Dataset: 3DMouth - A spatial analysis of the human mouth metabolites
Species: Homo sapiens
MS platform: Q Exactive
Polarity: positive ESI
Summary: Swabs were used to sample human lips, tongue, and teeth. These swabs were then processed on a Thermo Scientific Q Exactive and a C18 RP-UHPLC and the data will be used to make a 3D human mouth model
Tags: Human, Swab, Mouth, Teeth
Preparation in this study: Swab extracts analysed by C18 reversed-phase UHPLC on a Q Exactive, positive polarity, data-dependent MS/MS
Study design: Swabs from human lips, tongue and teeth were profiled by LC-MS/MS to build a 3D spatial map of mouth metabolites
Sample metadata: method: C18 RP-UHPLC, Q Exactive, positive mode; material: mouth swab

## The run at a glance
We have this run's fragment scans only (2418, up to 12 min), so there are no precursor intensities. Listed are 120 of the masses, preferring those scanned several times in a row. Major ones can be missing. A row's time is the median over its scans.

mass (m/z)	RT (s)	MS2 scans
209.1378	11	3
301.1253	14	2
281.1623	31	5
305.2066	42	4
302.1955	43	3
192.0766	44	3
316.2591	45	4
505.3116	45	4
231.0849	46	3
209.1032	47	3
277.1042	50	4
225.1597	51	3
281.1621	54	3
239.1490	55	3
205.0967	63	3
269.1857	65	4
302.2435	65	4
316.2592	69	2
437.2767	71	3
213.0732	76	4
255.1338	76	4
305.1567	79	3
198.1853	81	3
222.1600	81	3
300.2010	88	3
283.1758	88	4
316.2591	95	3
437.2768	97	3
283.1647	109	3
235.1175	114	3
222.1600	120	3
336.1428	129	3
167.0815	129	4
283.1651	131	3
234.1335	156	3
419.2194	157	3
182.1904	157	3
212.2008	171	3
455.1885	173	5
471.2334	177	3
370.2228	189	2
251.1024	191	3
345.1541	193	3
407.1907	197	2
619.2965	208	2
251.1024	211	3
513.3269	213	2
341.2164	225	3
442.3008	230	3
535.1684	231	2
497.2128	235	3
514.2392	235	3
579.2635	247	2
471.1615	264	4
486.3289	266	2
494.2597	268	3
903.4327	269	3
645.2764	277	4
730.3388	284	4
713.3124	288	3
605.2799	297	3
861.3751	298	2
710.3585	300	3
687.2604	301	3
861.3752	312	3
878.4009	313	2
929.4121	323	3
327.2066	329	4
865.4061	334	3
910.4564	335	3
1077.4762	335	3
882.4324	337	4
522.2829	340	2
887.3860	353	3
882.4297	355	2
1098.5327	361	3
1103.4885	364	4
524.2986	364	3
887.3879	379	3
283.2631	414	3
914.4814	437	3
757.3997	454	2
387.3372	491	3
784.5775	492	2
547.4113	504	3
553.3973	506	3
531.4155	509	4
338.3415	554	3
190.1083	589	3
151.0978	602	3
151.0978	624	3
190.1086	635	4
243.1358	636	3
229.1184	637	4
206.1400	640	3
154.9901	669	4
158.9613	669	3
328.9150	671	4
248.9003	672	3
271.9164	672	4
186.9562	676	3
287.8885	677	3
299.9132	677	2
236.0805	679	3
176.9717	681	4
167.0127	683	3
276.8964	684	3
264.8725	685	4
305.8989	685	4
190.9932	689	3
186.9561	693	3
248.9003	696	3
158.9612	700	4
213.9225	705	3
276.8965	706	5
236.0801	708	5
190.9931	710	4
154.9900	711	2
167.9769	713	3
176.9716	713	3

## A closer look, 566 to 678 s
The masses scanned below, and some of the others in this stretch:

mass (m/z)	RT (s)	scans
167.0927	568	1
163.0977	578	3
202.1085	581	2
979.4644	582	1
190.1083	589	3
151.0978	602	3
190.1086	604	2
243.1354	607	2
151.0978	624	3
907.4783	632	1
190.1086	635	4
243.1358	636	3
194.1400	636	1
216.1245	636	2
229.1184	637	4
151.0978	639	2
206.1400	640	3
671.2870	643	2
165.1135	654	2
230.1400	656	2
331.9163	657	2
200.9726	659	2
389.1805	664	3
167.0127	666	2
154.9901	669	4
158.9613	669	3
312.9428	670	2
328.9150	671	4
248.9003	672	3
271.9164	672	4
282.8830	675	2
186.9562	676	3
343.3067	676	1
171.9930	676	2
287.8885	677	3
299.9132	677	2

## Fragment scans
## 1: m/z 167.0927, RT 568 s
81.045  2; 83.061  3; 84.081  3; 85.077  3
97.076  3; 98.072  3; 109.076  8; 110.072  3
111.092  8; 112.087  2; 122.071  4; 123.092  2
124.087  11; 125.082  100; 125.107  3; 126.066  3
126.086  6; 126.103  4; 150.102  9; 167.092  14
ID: Likely formula C7H10N4O ([M+H]+, ion C7H11N4O+).
Peak assignments:
- m/z 109.076 C6H9N2+ (CH2N2O lost)
- m/z 111.092 C6H11N2+ (CN2O lost)
- m/z 122.071 C6H8N3+ (CH3NO lost)
- m/z 124.087 C6H10N3+ (HNCO lost)
- m/z 125.082 C5H9N4+ (C2H2O lost)
- m/z 167.092 C7H11N4O+ (precursor)
Candidates for C7H10N4O [M+H]+, with the chance of each:
- CC(=O)Nc1nc(C)nc(C)n1 (in silico): 0.06
- CC(=O)Nc1nnc(C)c(C)n1 (in silico): 0.05
- N-[6-(methylamino)pyrimidin-4-yl]acetamide, CNc1cc(NC(C)=O)ncn1: 0.04
- none of these: 0.85

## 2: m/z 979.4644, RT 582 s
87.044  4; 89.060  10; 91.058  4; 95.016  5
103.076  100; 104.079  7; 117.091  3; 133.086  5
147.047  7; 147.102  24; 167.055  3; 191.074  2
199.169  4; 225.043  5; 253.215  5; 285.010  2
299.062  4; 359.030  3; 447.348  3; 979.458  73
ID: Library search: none. Formula: undetermined. By mass alone: 103.076 C5H11O2+, 89.060 C4H9O2+.

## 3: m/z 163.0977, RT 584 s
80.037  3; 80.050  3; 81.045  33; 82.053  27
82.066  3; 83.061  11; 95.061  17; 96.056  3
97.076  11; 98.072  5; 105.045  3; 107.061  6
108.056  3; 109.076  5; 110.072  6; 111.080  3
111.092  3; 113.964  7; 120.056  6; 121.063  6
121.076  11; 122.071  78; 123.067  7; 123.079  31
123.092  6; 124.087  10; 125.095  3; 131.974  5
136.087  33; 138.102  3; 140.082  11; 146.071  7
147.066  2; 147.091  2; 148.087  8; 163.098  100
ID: Ion formula C8H11N4+; adduct and structure open.
Peak assignments:
- m/z 81.045 C4H5N2+ (C4H6N2 lost)
- m/z 82.066 C5H8N+ (C3H3N3 lost)
- m/z 83.061 C4H7N2+ (C4H4N2 lost)
- m/z 95.061 C5H7N2+ (C3H4N2 lost)
- m/z 97.076 C5H9N2+ (C3H2N2 lost)
- m/z 98.072 C4H8N3+ (C4H3N lost)
- m/z 105.045 C6H5N2+ (C2H6N2 lost)
- m/z 107.061 C6H7N2+ (C2H4N2 lost)
- m/z 109.076 C6H9N2+ (C2H2N2 lost)
- m/z 110.072 C5H8N3+ (C3H3N lost)
- m/z 120.056 C6H6N3+ (C2H5N lost)
- m/z 121.076 C7H9N2+ (CH2N2 lost)
- m/z 122.071 C6H8N3+ (C2H3N lost)
- m/z 123.067 C5H7N4+ (C3H4 lost)
- m/z 123.079 C6H9N3+•
- m/z 123.092 C7H11N2+ (CN2 lost)
- m/z 124.087 C6H10N3+ (C2HN lost)
- m/z 136.087 C7H10N3+ (HCN lost)
- m/z 146.071 C8H8N3+ (NH3 lost)
- m/z 163.098 C8H11N4+ (precursor)

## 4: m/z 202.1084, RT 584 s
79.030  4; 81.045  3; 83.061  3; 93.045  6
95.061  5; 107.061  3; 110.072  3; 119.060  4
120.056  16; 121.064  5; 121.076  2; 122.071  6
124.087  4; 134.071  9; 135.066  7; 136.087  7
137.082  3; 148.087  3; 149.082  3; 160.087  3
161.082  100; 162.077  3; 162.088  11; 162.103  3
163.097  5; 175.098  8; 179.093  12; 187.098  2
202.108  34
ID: Ion formula C10H12N5+; adduct and structure open.
Peak assignments:
- m/z 93.045 C5H5N2+ (C5H7N3 lost)
- m/z 95.061 C5H7N2+ (C5H5N3 lost)
- m/z 120.056 C6H6N3+ (C4H6N2 lost)
- m/z 122.071 C6H8N3+ (C4H4N2 lost)
- m/z 134.071 C7H8N3+ (C3H4N2 lost)
- m/z 135.066 C6H7N4+ (C4H5N lost)
- m/z 136.087 C7H10N3+ (C3H2N2 lost)
- m/z 161.082 C8H9N4+ (C2H3N lost)
- m/z 163.097 C8H11N4+ (C2HN lost)
- m/z 175.098 C9H11N4+ (HCN lost)
- m/z 202.108 C10H12N5+ (precursor)

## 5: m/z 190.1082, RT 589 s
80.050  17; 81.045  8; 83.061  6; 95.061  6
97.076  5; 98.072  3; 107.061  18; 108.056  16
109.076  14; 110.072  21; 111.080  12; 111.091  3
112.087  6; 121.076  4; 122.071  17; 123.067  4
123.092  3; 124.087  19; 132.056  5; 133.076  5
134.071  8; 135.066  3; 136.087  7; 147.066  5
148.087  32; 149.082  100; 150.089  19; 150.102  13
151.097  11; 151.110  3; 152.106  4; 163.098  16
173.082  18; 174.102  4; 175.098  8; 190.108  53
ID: Ion formula C9H12N5+; adduct and structure open.
Peak assignments:
- m/z 80.050 C5H6N+ (C4H6N4 lost)
- m/z 81.045 C4H5N2+ (C5H7N3 lost)
- m/z 83.061 C4H7N2+ (C5H5N3 lost)
- m/z 95.061 C5H7N2+ (C4H5N3 lost)
- m/z 97.076 C5H9N2+ (C4H3N3 lost)
- m/z 107.061 C6H7N2+ (C3H5N3 lost)
- m/z 108.056 C5H6N3+ (C4H6N2 lost)
- m/z 109.076 C6H9N2+ (C3H3N3 lost)
- m/z 110.072 C5H8N3+ (C4H4N2 lost)
- m/z 112.087 C5H10N3+ (C4H2N2 lost)
- m/z 121.076 C7H9N2+ (C2H3N3 lost)
- m/z 122.071 C6H8N3+ (C3H4N2 lost)
- m/z 124.087 C6H10N3+ (C3H2N2 lost)
- m/z 132.056 C7H6N3+ (C2H6N2 lost)
- m/z 133.076 C8H9N2+ (CH3N3 lost)
- m/z 134.071 C7H8N3+ (C2H4N2 lost)
- m/z 136.087 C7H10N3+ (C2H2N2 lost)
- m/z 147.066 C7H7N4+ (C2H5N lost)
- m/z 148.087 C8H10N3+ (CH2N2 lost)
- m/z 149.082 C7H9N4+ (C2H3N lost)
- m/z 150.102 C8H12N3+ (CN2 lost)
- m/z 151.097 C7H11N4+ (C2HN lost)
- m/z 163.098 C8H11N4+ (HCN lost)
- m/z 173.082 C9H9N4+ (NH3 lost)
- m/z 190.108 C9H12N5+ (precursor)

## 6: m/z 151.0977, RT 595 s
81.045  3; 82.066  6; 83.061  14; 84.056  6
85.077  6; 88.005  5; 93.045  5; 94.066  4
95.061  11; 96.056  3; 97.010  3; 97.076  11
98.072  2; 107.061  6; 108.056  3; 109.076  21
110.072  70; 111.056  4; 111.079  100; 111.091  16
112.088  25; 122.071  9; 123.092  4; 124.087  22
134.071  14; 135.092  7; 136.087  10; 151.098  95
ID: Ion formula C7H11N4+; adduct and structure open.
Peak assignments:
- m/z 82.066 C5H8N+ (C2H3N3 lost)
- m/z 83.061 C4H7N2+ (C3H4N2 lost)
- m/z 84.056 C3H6N3+ (C4H5N lost)
- m/z 85.077 C4H9N2+ (C3H2N2 lost)
- m/z 93.045 C5H5N2+ (C2H6N2 lost)
- m/z 95.061 C5H7N2+ (C2H4N2 lost)
- m/z 97.076 C5H9N2+ (C2H2N2 lost)
- m/z 107.061 C6H7N2+ (CH4N2 lost)
- m/z 109.076 C6H9N2+ (CH2N2 lost)
- m/z 110.072 C5H8N3+ (C2H3N lost)
- m/z 111.091 C6H11N2+ (CN2 lost)
- m/z 112.088 C5H10N3+ (C2HN lost)
- m/z 122.071 C6H8N3+ (CH3N lost)
- m/z 124.087 C6H10N3+ (HCN lost)
- m/z 134.071 C7H8N3+ (NH3 lost)
- m/z 151.098 C7H11N4+ (precursor)

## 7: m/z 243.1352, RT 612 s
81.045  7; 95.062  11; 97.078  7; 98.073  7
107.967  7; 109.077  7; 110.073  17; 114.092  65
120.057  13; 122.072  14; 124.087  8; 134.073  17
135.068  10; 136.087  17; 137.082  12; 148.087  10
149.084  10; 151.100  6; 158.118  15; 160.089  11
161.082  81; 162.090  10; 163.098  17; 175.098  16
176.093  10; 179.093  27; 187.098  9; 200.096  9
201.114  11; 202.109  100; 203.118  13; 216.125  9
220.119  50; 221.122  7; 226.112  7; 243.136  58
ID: Ion formula C12H15N6+; adduct and structure open. Another ion of the same compound would help confirm this.
Peak assignments:
- m/z 81.045 C4H5N2+ (C8H10N4 lost)
- m/z 122.072 C6H8N3+ (C6H7N3 lost)
- m/z 124.087 C6H10N3+ (C6H5N3 lost)
- m/z 136.087 C7H10N3+ (C5H5N3 lost)
- m/z 137.082 C6H9N4+ (C6H6N2 lost)
- m/z 148.087 C8H10N3+ (C4H5N3 lost)
- m/z 161.082 C8H9N4+ (C4H6N2 lost)
- m/z 163.098 C8H11N4+ (C4H4N2 lost)
- m/z 175.098 C9H11N4+ (C3H4N2 lost)
- m/z 176.093 C8H10N5+ (C4H5N lost)
- m/z 187.098 C10H11N4+ (C2H4N2 lost)
- m/z 201.114 C11H13N4+ (CH2N2 lost)
- m/z 202.109 C10H12N5+ (C2H3N lost)
- m/z 216.125 C11H14N5+ (HCN lost)
- m/z 243.136 C12H15N6+ (precursor)

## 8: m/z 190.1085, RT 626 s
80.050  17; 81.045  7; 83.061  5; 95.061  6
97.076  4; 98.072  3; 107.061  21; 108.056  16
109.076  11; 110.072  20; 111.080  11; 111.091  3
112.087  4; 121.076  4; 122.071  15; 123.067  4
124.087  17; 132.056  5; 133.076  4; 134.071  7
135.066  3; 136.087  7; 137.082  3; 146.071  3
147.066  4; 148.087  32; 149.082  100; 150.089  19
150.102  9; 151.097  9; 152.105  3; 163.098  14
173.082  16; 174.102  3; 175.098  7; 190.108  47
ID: Ion formula C9H12N5+; adduct and structure open.
Peak assignments:
- m/z 80.050 C5H6N+ (C4H6N4 lost)
- m/z 81.045 C4H5N2+ (C5H7N3 lost)
- m/z 83.061 C4H7N2+ (C5H5N3 lost)
- m/z 95.061 C5H7N2+ (C4H5N3 lost)
- m/z 97.076 C5H9N2+ (C4H3N3 lost)
- m/z 107.061 C6H7N2+ (C3H5N3 lost)
- m/z 108.056 C5H6N3+ (C4H6N2 lost)
- m/z 109.076 C6H9N2+ (C3H3N3 lost)
- m/z 110.072 C5H8N3+ (C4H4N2 lost)
- m/z 112.087 C5H10N3+ (C4H2N2 lost)
- m/z 122.071 C6H8N3+ (C3H4N2 lost)
- m/z 124.087 C6H10N3+ (C3H2N2 lost)
- m/z 132.056 C7H6N3+ (C2H6N2 lost)
- m/z 133.076 C8H9N2+ (CH3N3 lost)
- m/z 134.071 C7H8N3+ (C2H4N2 lost)
- m/z 136.087 C7H10N3+ (C2H2N2 lost)
- m/z 148.087 C8H10N3+ (CH2N2 lost)
- m/z 149.082 C7H9N4+ (C2H3N lost)
- m/z 150.102 C8H12N3+ (CN2 lost)
- m/z 163.098 C8H11N4+ (HCN lost)
- m/z 173.082 C9H9N4+ (NH3 lost)
- m/z 190.108 C9H12N5+ (precursor)

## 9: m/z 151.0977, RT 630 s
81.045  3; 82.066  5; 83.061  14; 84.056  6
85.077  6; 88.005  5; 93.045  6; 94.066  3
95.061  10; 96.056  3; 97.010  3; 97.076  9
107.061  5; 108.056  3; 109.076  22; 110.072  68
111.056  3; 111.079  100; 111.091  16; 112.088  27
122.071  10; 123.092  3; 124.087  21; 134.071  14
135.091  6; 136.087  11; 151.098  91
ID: Ion formula C7H11N4+; adduct and structure open.
Peak assignments:
- m/z 82.066 C5H8N+ (C2H3N3 lost)
- m/z 83.061 C4H7N2+ (C3H4N2 lost)
- m/z 84.056 C3H6N3+ (C4H5N lost)
- m/z 85.077 C4H9N2+ (C3H2N2 lost)
- m/z 93.045 C5H5N2+ (C2H6N2 lost)
- m/z 95.061 C5H7N2+ (C2H4N2 lost)
- m/z 97.076 C5H9N2+ (C2H2N2 lost)
- m/z 107.061 C6H7N2+ (CH4N2 lost)
- m/z 109.076 C6H9N2+ (CH2N2 lost)
- m/z 110.072 C5H8N3+ (C2H3N lost)
- m/z 111.091 C6H11N2+ (CN2 lost)
- m/z 112.088 C5H10N3+ (C2HN lost)
- m/z 122.071 C6H8N3+ (CH3N lost)
- m/z 124.087 C6H10N3+ (HCN lost)
- m/z 134.071 C7H8N3+ (NH3 lost)
- m/z 151.098 C7H11N4+ (precursor)

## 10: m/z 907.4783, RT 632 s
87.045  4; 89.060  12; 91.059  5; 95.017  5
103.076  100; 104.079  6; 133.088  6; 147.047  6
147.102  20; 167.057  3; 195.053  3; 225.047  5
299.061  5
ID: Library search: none. Formula: undetermined. By mass alone: 103.076 C5H11O2+, 89.060 C4H9O2+.

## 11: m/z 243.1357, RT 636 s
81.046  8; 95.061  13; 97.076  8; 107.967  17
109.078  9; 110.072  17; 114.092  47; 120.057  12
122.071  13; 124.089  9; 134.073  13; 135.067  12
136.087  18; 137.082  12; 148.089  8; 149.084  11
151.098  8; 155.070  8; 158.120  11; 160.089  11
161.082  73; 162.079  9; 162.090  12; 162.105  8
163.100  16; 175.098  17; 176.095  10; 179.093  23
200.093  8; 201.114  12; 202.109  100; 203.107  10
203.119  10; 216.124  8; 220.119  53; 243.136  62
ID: Ion formula C12H15N6+; adduct and structure open. Another ion of the same compound would help confirm this.
Peak assignments:
- m/z 95.061 C5H7N2+ (C7H8N4 lost)
- m/z 97.076 C5H9N2+ (C7H6N4 lost)
- m/z 110.072 C5H8N3+ (C7H7N3 lost)
- m/z 122.071 C6H8N3+ (C6H7N3 lost)
- m/z 135.067 C6H7N4+ (C6H8N2 lost)
- m/z 136.087 C7H10N3+ (C5H5N3 lost)
- m/z 137.082 C6H9N4+ (C6H6N2 lost)
- m/z 151.098 C7H11N4+ (C5H4N2 lost)
- m/z 161.082 C8H9N4+ (C4H6N2 lost)
- m/z 162.090 C8H10N4+•
- m/z 175.098 C9H11N4+ (C3H4N2 lost)
- m/z 200.093 C10H10N5+ (C2H5N lost)
- m/z 201.114 C11H13N4+ (CH2N2 lost)
- m/z 202.109 C10H12N5+ (C2H3N lost)
- m/z 216.124 C11H14N5+ (HCN lost)
- m/z 243.136 C12H15N6+ (precursor)

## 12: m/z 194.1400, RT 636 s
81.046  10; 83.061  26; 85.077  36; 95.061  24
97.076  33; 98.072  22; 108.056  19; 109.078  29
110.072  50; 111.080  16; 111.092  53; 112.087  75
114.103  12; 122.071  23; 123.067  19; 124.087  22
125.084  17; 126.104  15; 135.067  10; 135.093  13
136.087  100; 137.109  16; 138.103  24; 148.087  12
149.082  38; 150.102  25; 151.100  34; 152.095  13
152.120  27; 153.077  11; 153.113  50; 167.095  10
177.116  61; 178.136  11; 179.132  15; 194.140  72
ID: Ion formula C9H16N5+; adduct and structure open.
Peak assignments:
- m/z 83.061 C4H7N2+ (C5H9N3 lost)
- m/z 85.077 C4H9N2+ (C5H7N3 lost)
- m/z 95.061 C5H7N2+ (C4H9N3 lost)
- m/z 97.076 C5H9N2+ (C4H7N3 lost)
- m/z 98.072 C4H8N3+ (C5H8N2 lost)
- m/z 108.056 C5H6N3+ (C4H10N2 lost)
- m/z 110.072 C5H8N3+ (C4H8N2 lost)
- m/z 111.092 C6H11N2+ (C3H5N3 lost)
- m/z 112.087 C5H10N3+ (C4H6N2 lost)
- m/z 114.103 C5H12N3+ (C4H4N2 lost)
- m/z 122.071 C6H8N3+ (C3H8N2 lost)
- m/z 123.067 C5H7N4+ (C4H9N lost)
- m/z 124.087 C6H10N3+ (C3H6N2 lost)
- m/z 135.067 C6H7N4+ (C3H9N lost)
- m/z 136.087 C7H10N3+ (C2H6N2 lost)
- m/z 138.103 C7H12N3+ (C2H4N2 lost)
- m/z 148.087 C8H10N3+ (CH6N2 lost)
- m/z 149.082 C7H9N4+ (C2H7N lost)
- m/z 150.102 C8H12N3+ (CH4N2 lost)
- m/z 153.113 C7H13N4+ (C2H3N lost)
- m/z 194.140 C9H16N5+ (precursor)

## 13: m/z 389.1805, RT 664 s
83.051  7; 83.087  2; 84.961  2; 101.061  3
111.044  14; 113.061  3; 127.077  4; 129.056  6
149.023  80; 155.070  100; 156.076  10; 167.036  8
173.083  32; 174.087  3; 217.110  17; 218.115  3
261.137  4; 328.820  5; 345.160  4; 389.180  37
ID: Ion formula C18H29O9+; adduct and structure open. Another ion of the same compound would help confirm this.
Peak assignments:
- m/z 111.044 C6H7O2+
- m/z 149.023 C8H5O3+
- m/z 389.180 C18H29O9+ (precursor)

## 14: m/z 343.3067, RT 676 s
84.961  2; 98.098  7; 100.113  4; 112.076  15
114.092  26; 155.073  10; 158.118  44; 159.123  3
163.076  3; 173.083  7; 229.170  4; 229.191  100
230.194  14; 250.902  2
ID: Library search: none. Candidate ion formulas, none certain: C18H39N4O2+, score 0.53. If right, neutral C18H38N4O2, [M+H]+. If C18H39N4O2+: fragment formulas: 229.191 C12H25N2O2+, 158.118 C8H16NO2+, 114.092 C6H12NO+, 112.076 C6H10NO+, 100.113 C6H14N+.

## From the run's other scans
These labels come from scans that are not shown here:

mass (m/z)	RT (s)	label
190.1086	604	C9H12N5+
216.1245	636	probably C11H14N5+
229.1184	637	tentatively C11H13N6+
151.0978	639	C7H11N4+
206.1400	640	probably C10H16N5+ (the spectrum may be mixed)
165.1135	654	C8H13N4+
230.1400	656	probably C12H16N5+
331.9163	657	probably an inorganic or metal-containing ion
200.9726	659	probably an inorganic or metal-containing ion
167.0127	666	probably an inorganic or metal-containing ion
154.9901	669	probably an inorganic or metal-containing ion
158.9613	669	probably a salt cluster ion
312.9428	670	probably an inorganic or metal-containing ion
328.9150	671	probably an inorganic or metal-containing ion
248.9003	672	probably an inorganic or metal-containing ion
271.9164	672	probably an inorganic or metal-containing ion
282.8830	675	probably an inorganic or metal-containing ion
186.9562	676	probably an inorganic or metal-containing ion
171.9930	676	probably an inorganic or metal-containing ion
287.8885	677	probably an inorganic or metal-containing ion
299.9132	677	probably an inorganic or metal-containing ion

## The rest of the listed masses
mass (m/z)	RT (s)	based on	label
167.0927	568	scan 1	probably C7H10N4O [M+H]+
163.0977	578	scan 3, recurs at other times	C8H11N4+ (perhaps background, or a peak's tail)
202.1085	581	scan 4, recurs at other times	C10H12N5+ (perhaps background, or a peak's tail)
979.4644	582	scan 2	unassigned
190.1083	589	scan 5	C9H12N5+
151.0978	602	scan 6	C7H11N4+
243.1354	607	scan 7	probably C12H15N6+
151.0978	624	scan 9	C7H11N4+
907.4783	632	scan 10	unassigned
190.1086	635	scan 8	C9H12N5+
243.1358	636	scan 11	probably C12H15N6+
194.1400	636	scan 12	C9H16N5+
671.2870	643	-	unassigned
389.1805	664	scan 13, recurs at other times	probably C18H29O9+ (perhaps background, or a peak's tail)
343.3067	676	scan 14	unassigned